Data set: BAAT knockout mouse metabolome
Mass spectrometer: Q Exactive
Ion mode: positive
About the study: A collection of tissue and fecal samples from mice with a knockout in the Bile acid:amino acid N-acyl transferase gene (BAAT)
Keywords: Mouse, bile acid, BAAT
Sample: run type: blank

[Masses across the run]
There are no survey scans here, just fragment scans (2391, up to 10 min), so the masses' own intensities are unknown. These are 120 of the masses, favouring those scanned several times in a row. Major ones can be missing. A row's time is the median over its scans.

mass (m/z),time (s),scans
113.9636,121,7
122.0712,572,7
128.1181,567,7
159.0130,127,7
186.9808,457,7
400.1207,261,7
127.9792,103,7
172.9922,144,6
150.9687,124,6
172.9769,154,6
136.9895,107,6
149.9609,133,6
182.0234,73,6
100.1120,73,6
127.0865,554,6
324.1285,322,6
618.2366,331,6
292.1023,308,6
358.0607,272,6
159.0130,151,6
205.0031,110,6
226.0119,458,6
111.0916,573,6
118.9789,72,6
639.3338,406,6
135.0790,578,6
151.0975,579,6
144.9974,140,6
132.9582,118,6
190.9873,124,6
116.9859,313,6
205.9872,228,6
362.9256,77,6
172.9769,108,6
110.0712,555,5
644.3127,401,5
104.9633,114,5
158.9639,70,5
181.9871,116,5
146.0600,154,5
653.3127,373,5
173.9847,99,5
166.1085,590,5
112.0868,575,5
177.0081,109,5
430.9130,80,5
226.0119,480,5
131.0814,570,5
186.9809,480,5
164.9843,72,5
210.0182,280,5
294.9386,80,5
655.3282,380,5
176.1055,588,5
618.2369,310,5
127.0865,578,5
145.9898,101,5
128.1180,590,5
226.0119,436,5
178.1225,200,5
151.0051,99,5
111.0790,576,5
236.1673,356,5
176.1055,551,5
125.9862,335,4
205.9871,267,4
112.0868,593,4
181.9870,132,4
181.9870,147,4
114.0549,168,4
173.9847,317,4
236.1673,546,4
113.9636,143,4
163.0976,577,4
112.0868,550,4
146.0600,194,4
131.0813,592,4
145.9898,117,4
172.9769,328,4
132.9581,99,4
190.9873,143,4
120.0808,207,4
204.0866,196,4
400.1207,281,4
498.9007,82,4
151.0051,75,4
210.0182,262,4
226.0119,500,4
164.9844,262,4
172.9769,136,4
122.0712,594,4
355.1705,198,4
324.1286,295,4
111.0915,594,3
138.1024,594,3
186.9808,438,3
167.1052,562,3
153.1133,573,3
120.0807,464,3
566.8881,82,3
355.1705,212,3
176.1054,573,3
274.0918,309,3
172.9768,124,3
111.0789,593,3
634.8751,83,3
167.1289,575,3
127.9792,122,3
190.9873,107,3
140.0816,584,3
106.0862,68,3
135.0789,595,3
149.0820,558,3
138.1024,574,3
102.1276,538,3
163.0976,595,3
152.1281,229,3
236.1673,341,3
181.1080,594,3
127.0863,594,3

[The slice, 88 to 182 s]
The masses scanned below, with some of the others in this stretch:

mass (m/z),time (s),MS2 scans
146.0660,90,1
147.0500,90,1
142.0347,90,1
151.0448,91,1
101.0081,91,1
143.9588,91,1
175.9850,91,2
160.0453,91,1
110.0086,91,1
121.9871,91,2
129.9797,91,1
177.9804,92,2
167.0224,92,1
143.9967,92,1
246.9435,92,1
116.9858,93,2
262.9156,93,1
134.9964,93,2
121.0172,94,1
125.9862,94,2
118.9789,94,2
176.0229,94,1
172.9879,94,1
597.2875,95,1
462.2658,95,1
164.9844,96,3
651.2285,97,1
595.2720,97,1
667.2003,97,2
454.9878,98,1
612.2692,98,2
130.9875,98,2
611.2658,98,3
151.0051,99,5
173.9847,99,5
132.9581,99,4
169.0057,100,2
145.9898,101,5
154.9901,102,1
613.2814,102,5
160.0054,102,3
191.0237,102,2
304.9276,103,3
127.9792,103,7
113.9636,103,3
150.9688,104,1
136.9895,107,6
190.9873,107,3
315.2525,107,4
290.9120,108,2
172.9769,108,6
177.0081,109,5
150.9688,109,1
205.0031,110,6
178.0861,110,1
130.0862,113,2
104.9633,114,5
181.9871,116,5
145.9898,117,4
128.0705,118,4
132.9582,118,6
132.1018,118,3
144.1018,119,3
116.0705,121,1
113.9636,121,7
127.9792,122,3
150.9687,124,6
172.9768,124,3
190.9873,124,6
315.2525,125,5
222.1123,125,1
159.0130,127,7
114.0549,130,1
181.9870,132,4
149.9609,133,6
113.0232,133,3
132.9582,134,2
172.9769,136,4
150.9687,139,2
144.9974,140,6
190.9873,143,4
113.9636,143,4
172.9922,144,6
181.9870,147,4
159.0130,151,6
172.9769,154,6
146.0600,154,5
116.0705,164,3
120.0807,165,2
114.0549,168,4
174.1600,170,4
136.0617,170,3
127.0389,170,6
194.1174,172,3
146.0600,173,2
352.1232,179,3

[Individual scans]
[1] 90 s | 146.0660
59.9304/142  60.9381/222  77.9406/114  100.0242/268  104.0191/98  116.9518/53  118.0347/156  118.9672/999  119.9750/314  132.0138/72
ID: Precursor loses C2H4 to 118.0347, C2H6O to 100.0242.

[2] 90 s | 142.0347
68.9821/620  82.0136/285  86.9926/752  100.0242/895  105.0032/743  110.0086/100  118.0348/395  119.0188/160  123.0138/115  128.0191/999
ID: Precursor loses C2H2O to 100.0242, C2H4O2 to 82.0136.

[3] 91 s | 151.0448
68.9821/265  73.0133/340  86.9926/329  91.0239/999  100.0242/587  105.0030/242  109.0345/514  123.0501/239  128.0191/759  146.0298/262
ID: Precursor loses CO to 123.0501, C2H2O to 109.0345, C2H6O to 105.0030, C2H4O2 to 91.0239.

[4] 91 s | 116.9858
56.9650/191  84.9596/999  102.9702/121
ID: Reads as inorganic or metal-containing ion.

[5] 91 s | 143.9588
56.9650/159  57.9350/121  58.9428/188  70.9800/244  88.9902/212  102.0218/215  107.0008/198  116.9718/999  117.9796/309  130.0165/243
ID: Reads as inorganic or metal-containing ion.

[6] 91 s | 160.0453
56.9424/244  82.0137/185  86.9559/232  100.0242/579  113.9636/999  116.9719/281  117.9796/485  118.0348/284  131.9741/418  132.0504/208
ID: Precursor loses CO to 132.0504, C2H2O to 118.0348, C2H4O2 to 100.0242.

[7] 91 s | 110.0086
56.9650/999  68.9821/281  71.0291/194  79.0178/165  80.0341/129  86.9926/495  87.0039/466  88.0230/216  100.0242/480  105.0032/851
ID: Reads as magnesium adduct ion (MgC3H4NO2+).

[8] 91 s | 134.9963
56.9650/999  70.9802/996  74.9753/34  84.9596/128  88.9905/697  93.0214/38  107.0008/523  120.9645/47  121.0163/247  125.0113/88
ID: Reads as calcium adduct ion (CaC2H7O4+).

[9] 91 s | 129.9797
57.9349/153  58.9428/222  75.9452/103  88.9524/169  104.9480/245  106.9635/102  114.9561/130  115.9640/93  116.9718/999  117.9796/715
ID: Reads as inorganic or metal-containing ion.

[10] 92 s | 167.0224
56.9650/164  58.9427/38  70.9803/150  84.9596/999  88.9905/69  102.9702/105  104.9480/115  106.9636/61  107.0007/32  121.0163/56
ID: Reads as inorganic or metal-containing ion.

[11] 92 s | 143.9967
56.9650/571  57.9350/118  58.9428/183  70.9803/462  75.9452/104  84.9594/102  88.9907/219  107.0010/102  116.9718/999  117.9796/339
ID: Reads as inorganic or metal-containing ion.

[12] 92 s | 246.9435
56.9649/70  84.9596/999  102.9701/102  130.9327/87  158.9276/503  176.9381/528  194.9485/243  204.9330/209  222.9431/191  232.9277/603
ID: Reads as inorganic or metal-containing ion.

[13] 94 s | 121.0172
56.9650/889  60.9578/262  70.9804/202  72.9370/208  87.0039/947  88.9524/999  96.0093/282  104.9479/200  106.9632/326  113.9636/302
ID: No confident match or formula.

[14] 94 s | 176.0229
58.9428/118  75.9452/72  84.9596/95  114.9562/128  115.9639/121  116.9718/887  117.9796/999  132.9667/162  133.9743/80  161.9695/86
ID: Reads as inorganic or metal-containing ion.

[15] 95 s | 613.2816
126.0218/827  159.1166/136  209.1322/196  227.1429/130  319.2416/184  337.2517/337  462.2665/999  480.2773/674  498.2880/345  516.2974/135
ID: The ion is C26H49N2O10S2+. Likely class: Steroids and steroid derivatives.
Peak formulas, by exact mass:
  516.2974 = C26H46NO7S+ (H3NO3S lost)
  227.1429 = C16H19O+
  159.1166 = C12H15+
  126.0218 = C2H8NO3S+

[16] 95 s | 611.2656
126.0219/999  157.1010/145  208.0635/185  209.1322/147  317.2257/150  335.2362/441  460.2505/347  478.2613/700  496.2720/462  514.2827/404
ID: Likely formula C26H43NO10S2 ([M+NH4]+, ion C26H47N2O10S2+).
Ranked candidates for C26H43NO10S2 [M+NH4]+:
  CC(CCC(=O)NCCS(=O)(=O)O)C1CCC2C3C(=O)CC4CC(OS(=O)(=O)O)CCC4(C)C3CC(O)C12C (in silico) 6%
  CC(CCC(=O)NCCS(=O)(=O)O)C1CCC2C3C(OS(=O)(=O)O)CC4CC(=O)CCC4(C)C3CC(O)C12C (in silico) 4%
  not listed 90%
Peak formulas, by exact mass:
  514.2827 = C26H44NO7S+ (H3NO3S lost)
  208.0635 = C7H14NO4S+
  157.1010 = C12H13+
  126.0219 = C2H8NO3S+

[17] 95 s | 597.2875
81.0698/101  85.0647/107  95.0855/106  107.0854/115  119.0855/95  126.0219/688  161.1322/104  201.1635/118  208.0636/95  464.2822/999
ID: The ion is C26H49N2O9S2+. Likely class: Steroids and steroid derivatives.
Peak formulas, by exact mass:
  208.0636 = C7H14NO4S+
  201.1635 = C15H21+
  161.1322 = C12H17+
  126.0219 = C2H8NO3S+
  119.0855 = C9H11+
  107.0854 = C8H11+
  95.0855 = C7H11+
  85.0647 = C5H9O+
  81.0698 = C6H9+

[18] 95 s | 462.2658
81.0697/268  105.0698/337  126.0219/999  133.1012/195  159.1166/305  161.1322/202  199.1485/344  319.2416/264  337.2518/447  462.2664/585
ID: Ion formula probably C26H40NO4S+.
Peak formulas, by exact mass:
  462.2664 = C26H40NO4S+ (precursor)
  337.2518 = C24H33O+
  319.2416 = C24H31+
  199.1485 = C15H19+
  161.1322 = C12H17+
  159.1166 = C12H15+
  133.1012 = C10H13+
  126.0219 = C2H8NO3S+
  105.0698 = C8H9+
  81.0697 = C6H9+

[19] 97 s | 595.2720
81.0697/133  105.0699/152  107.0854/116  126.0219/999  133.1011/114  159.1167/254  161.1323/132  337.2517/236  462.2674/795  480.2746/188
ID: Ion formula probably C26H47N2O9S2+. This ion alone may not settle the call.
Peak formulas, by exact mass:
  161.1323 = C12H17+
  159.1167 = C12H15+
  133.1011 = C10H13+
  126.0219 = C2H8NO3S+
  107.0854 = C8H11+
  105.0699 = C8H9+
  81.0697 = C6H9+

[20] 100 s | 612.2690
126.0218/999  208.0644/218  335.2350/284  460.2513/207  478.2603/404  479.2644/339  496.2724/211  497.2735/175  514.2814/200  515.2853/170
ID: Likely formula C26H43NO10S2 ([M+NH4]+, ion C26H47N2O10S2+). What was isolated is the M+1 isotope of that ion.

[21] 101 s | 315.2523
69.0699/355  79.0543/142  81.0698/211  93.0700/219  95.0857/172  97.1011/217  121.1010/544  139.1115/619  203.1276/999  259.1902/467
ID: Dibutyl sebacate, C18H34O4, [M+H]+, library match (level 2). SMILES CCCCOC(=O)CCCCCCCCC(=O)OCCCC A positional isomer or stereoisomer could give the same spectrum.
Peak formulas, by exact mass:
  259.1902 = C14H27O4+ (C4H8 lost)
  203.1276 = C10H19O4+
  139.1115 = C9H15O+
  121.1010 = C9H13+
  97.1011 = C7H13+
  95.0857 = C7H11+
  93.0700 = C7H9+
  81.0698 = C6H9+
  79.0543 = C6H7+
  69.0699 = C5H9+

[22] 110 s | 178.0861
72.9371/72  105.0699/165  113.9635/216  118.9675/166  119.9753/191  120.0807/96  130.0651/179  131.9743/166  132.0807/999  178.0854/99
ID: Likely formula C10H11NO2 ([M+H]+, ion C10H12NO2+).
Ranked candidates for C10H11NO2 [M+H]+:
  1,2,3,4-Tetrahydroisoquinoline-3-carboxylic acid, O=C(O)C1Cc2ccccc2CN1 35%
  [(3S)-1,2,3,4-tetrahydroisoquinolin-3-yl] formate, O=COC1Cc2ccccc2CN1 3%
  not listed 62%
Peak formulas, by exact mass:
  178.0854 = C10H12NO2+ (precursor)
  132.0807 = C9H10N+ (CH2O2 lost)
  130.0651 = C9H8N+ (CH4O2 lost)
  120.0807 = C8H10N+ (C2H2O2 lost)
  105.0699 = C8H9+ (C2H3NO2 lost)

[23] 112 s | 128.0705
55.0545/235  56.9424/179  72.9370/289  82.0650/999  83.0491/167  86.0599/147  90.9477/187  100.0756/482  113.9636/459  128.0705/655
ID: The ion is C6H10NO2+.
Peak formulas, by exact mass:
  128.0705 = C6H10NO2+ (precursor)
  100.0756 = C5H10NO+ (CO lost)
  86.0599 = C4H8NO+ (C2H2O lost)
  83.0491 = C5H7O+ (CH3NO lost)
  82.0650 = C5H8N+ (CH2O2 lost)
  55.0545 = C4H7+ (C2H3NO2 lost)

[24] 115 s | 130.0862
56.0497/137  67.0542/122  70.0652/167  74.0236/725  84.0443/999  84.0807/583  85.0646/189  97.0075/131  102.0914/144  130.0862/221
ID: The ion is C6H12NO2+. Likely class: Carboxylic acids and derivatives.
Ranked candidates for C6H13NO3 [M+H-H2O]+:
  CC(C)C(O)C(N)C(=O)O 6%
  Hydroxyisoleucine, CC(O)C(C)C(N)C(=O)O 4%
  not listed 90%
Peak formulas, by exact mass:
  130.0862 = C6H12NO2+ (precursor)
  102.0914 = C5H12NO+ (CO lost)
  85.0646 = C5H9O+ (CH3NO lost)
  84.0807 = C5H10N+ (CH2O2 lost)
  84.0443 = C4H6NO+ (C2H6O lost)
  74.0236 = C2H4NO2+ (C4H8 lost)
  70.0652 = C4H8N+ (C2H4O2 lost)
  67.0542 = C5H7+ (CH5NO2 lost)
  56.0497 = C3H6N+ (C3H6O2 lost)

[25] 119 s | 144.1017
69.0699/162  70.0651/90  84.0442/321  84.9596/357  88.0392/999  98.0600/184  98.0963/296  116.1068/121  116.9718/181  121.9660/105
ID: The ion is C7H14NO2+.
Peak formulas, by exact mass:
  116.1068 = C6H14NO+ (CO lost)
  98.0963 = C6H12N+ (CH2O2 lost)
  98.0600 = C5H8NO+ (C2H6O lost)
  88.0392 = C3H6NO2+ (C4H8 lost)
  84.0442 = C4H6NO+ (C3H8O lost)
  70.0651 = C4H8N+ (C3H6O2 lost)
  69.0699 = C5H9+ (C2H5NO2 lost)

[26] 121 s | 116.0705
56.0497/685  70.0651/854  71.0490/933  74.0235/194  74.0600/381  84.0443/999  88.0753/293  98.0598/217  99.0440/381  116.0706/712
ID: The ion is C5H10NO2+.
Peak formulas, by exact mass:
  116.0706 = C5H10NO2+ (precursor)
  99.0440 = C5H7O2+ (NH3 lost)
  98.0598 = C5H8NO+ (H2O lost)
  88.0753 = C4H10NO+ (CO lost)
  84.0443 = C4H6NO+ (CH4O lost)
  74.0600 = C3H8NO+ (C2H2O lost)
  74.0235 = C2H4NO2+ (C3H6 lost)
  71.0490 = C4H7O+ (CH3NO lost)
  70.0651 = C4H8N+ (CH2O2 lost)
  56.0497 = C3H6N+ (C2H4O2 lost)

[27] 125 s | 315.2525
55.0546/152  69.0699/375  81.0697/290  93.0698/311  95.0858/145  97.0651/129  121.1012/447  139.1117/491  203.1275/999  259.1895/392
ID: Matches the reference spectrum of Dibutyl sebacate. Formula C18H34O4, ion [M+H]+, structure CCCCOC(=O)CCCCCCCCC(=O)OCCCC.
Peak formulas, by exact mass:
  259.1895 = C14H27O4+ (C4H8 lost)
  203.1275 = C10H19O4+
  139.1117 = C9H15O+
  121.1012 = C9H13+
  97.0651 = C6H9O+
  95.0858 = C7H11+
  93.0698 = C7H9+
  81.0697 = C6H9+
  69.0699 = C5H9+
  55.0546 = C4H7+

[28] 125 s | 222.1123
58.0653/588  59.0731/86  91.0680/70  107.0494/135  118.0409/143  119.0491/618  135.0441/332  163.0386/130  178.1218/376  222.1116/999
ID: The ion is C12H16NO3+.
Peak formulas, by exact mass:
  222.1116 = C12H16NO3+ (precursor)
  178.1218 = C11H16NO+ (CO2 lost)
  163.0386 = C9H7O3+ (C3H9N lost)
  135.0441 = C8H7O2+ (C4H9NO lost)
  119.0491 = C8H7O+
  118.0409 = C8H6O+•
  107.0494 = C7H7O+
  58.0653 = C3H8N+

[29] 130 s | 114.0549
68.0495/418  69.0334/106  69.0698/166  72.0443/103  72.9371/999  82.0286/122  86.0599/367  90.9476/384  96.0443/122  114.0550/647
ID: The ion is C5H8NO2+.

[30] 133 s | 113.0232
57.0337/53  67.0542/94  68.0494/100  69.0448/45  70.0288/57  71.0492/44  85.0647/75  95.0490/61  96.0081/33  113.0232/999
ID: Small ions: 57.0337 C3H5O+.

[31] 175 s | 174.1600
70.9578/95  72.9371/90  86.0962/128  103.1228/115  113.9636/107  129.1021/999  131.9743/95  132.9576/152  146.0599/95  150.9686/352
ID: The ion is C8H20N3O+. This scan alone may not settle the call.
Ranked candidates for C8H19N3O [M+H]+:
  1-[3-(dimethylamino)propyl]-3-ethylurea, CCNC(=O)NCCCN(C)C 27%
  3-[3-(dimethylamino)propyl]-1,1-dimethylurea, CN(C)CCCNC(=O)N(C)C 3%
  not listed 70%
Peak formulas, by exact mass:
  129.1021 = C6H13N2O+ (C2H7N lost)
  103.1228 = C5H15N2+ (C3H5NO lost)
  86.0962 = C5H12N+ (C3H8N2O lost)

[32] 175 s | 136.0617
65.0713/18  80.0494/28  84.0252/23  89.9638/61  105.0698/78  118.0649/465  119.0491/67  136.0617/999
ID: Ion formula probably C5H6N5+.

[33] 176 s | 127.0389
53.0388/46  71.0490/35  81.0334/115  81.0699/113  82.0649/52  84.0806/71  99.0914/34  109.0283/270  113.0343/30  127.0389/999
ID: Precursor loses H2O to 109.0283, CH2O2 to 81.0334, C2H2O3 to 53.0388. Small ions: 113.0343 C4H5N2O2+, 109.0283 C6H5O2+, 81.0334 C5H5O+, 71.0490 C4H7O+, 53.0388 C4H5+.

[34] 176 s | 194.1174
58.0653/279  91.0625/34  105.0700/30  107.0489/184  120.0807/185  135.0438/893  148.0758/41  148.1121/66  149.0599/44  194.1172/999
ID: Tentatively (4-carboxyphenyl)methyl-trimethylazanium, C[N+](C)(C)Cc1ccc(C(=O)O)cc1 (C11H16NO2, [M]+).
Ranked candidates for C11H16NO2 [M]+:
  (4-carboxyphenyl)methyl-trimethylazanium, C[N+](C)(C)Cc1ccc(C(=O)O)cc1 56%
  (3-carboxyphenyl)methyl-trimethylazanium, C[N+](C)(C)Cc1cccc(C(=O)O)c1 6%
  not listed 38%
Peak formulas, by exact mass:
  194.1172 = C11H16NO2+ (precursor)
  149.0599 = C9H9O2+ (C2H7N lost)
  148.1121 = C10H14N+ (CH2O2 lost)
  148.0758 = C9H10NO+ (C2H6O lost)
  135.0438 = C8H7O2+ (C3H9N lost)
  120.0807 = C8H10N+ (C3H6O2 lost)
  107.0489 = C7H7O+ (C4H9NO lost)
  58.0653 = C3H8N+

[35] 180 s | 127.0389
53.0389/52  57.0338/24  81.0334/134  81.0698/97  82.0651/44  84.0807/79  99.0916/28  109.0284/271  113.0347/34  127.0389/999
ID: Precursor loses H2O to 109.0284, CH2O2 to 81.0334, C2H2O3 to 53.0389. Small ions: 113.0347 C4H5N2O2+, 109.0284 C6H5O2+, 81.0334 C5H5O+, 57.0338 C3H5O+, 53.0389 C4H5+.

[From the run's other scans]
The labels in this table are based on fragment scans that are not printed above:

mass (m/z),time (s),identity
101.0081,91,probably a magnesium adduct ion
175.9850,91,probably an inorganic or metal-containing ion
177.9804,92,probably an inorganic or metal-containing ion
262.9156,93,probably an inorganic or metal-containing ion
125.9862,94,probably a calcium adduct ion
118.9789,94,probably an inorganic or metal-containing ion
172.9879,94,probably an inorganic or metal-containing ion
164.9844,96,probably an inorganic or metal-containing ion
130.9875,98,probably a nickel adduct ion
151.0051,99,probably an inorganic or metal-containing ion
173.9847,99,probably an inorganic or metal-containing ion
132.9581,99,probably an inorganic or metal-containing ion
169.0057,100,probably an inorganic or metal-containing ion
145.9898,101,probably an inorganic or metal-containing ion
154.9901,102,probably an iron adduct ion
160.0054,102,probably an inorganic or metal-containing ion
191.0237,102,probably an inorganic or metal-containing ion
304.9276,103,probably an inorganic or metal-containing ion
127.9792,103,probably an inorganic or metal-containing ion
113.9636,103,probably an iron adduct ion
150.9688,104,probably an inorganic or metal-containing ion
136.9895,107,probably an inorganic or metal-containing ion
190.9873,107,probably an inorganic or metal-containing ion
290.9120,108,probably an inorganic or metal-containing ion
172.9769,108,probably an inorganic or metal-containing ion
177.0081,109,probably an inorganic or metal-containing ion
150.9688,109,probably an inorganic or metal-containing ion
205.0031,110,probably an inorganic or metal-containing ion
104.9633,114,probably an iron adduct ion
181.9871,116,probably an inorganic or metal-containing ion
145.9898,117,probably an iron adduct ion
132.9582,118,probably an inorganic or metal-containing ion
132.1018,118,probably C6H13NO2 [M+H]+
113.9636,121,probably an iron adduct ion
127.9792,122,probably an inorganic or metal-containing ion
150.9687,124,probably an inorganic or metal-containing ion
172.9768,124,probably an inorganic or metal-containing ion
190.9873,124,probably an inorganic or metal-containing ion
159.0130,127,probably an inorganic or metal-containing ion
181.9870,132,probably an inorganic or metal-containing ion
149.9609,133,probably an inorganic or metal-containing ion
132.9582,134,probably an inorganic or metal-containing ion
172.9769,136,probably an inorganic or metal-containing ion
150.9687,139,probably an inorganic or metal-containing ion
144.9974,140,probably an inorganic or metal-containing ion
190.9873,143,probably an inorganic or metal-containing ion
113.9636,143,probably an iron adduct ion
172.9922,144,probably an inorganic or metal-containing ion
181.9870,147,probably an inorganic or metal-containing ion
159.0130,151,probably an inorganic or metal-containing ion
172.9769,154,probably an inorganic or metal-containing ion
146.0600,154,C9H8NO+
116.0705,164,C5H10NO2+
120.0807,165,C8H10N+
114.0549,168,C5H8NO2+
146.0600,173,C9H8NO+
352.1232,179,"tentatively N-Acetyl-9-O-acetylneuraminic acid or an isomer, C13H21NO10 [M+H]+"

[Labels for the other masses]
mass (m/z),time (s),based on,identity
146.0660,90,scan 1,unlabelled
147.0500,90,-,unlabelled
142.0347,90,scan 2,unlabelled
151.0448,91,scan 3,unlabelled
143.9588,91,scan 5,probably an inorganic or metal-containing ion
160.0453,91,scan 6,unlabelled
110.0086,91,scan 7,probably a magnesium adduct ion
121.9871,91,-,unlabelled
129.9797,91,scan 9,probably an inorganic or metal-containing ion
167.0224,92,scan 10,probably an inorganic or metal-containing ion
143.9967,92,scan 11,probably an inorganic or metal-containing ion
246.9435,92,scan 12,probably an inorganic or metal-containing ion
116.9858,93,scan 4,probably an inorganic or metal-containing ion
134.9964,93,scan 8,probably a calcium adduct ion
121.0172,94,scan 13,unlabelled
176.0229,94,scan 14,probably an inorganic or metal-containing ion
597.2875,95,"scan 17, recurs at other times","C26H49N2O9S2+ (perhaps background, or a peak's tail)"
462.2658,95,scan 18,tentatively C26H40NO4S+
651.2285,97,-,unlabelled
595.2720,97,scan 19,tentatively C26H47N2O9S2+
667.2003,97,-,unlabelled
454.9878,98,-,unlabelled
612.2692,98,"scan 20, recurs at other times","perhaps an isotope peak of C26H47N2O10S2+ (perhaps background, or a peak's tail)"
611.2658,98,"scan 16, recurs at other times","probably C26H43NO10S2 [M+NH4]+ (perhaps background, or a peak's tail)"
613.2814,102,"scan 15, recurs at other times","C26H49N2O10S2+ (perhaps background, or a peak's tail)"
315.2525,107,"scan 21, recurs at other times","putatively Dibutyl sebacate, C18H34O4 [M+H]+, usually a lab contaminant (perhaps background, or a peak's tail)"
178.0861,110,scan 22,probably C10H11NO2 [M+H]+
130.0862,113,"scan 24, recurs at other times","C6H12NO2+ (perhaps background, or a peak's tail)"
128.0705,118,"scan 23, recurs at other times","C6H10NO2+ (perhaps background, or a peak's tail)"
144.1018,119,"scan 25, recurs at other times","C7H14NO2+ (perhaps background, or a peak's tail)"
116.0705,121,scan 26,C5H10NO2+
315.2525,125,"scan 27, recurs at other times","putatively Dibutyl sebacate, C18H34O4 [M+H]+, usually a lab contaminant (perhaps background, or a peak's tail)"
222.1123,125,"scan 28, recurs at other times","C12H16NO3+ (perhaps background, or a peak's tail)"
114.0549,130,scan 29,probably C5H8NO2+
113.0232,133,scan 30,unlabelled
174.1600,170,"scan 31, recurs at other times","probably C8H20N3O+ (perhaps background, or a peak's tail)"
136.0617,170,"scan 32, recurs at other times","tentatively C5H6N5+ (perhaps background, or a peak's tail)"
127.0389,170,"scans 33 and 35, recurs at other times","unlabelled (perhaps background, or a peak's tail)"
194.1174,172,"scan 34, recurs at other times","tentatively (4-carboxyphenyl)methyl-trimethylazanium, C11H16NO2 [M]+, usually a lab contaminant (perhaps background, or a peak's tail)"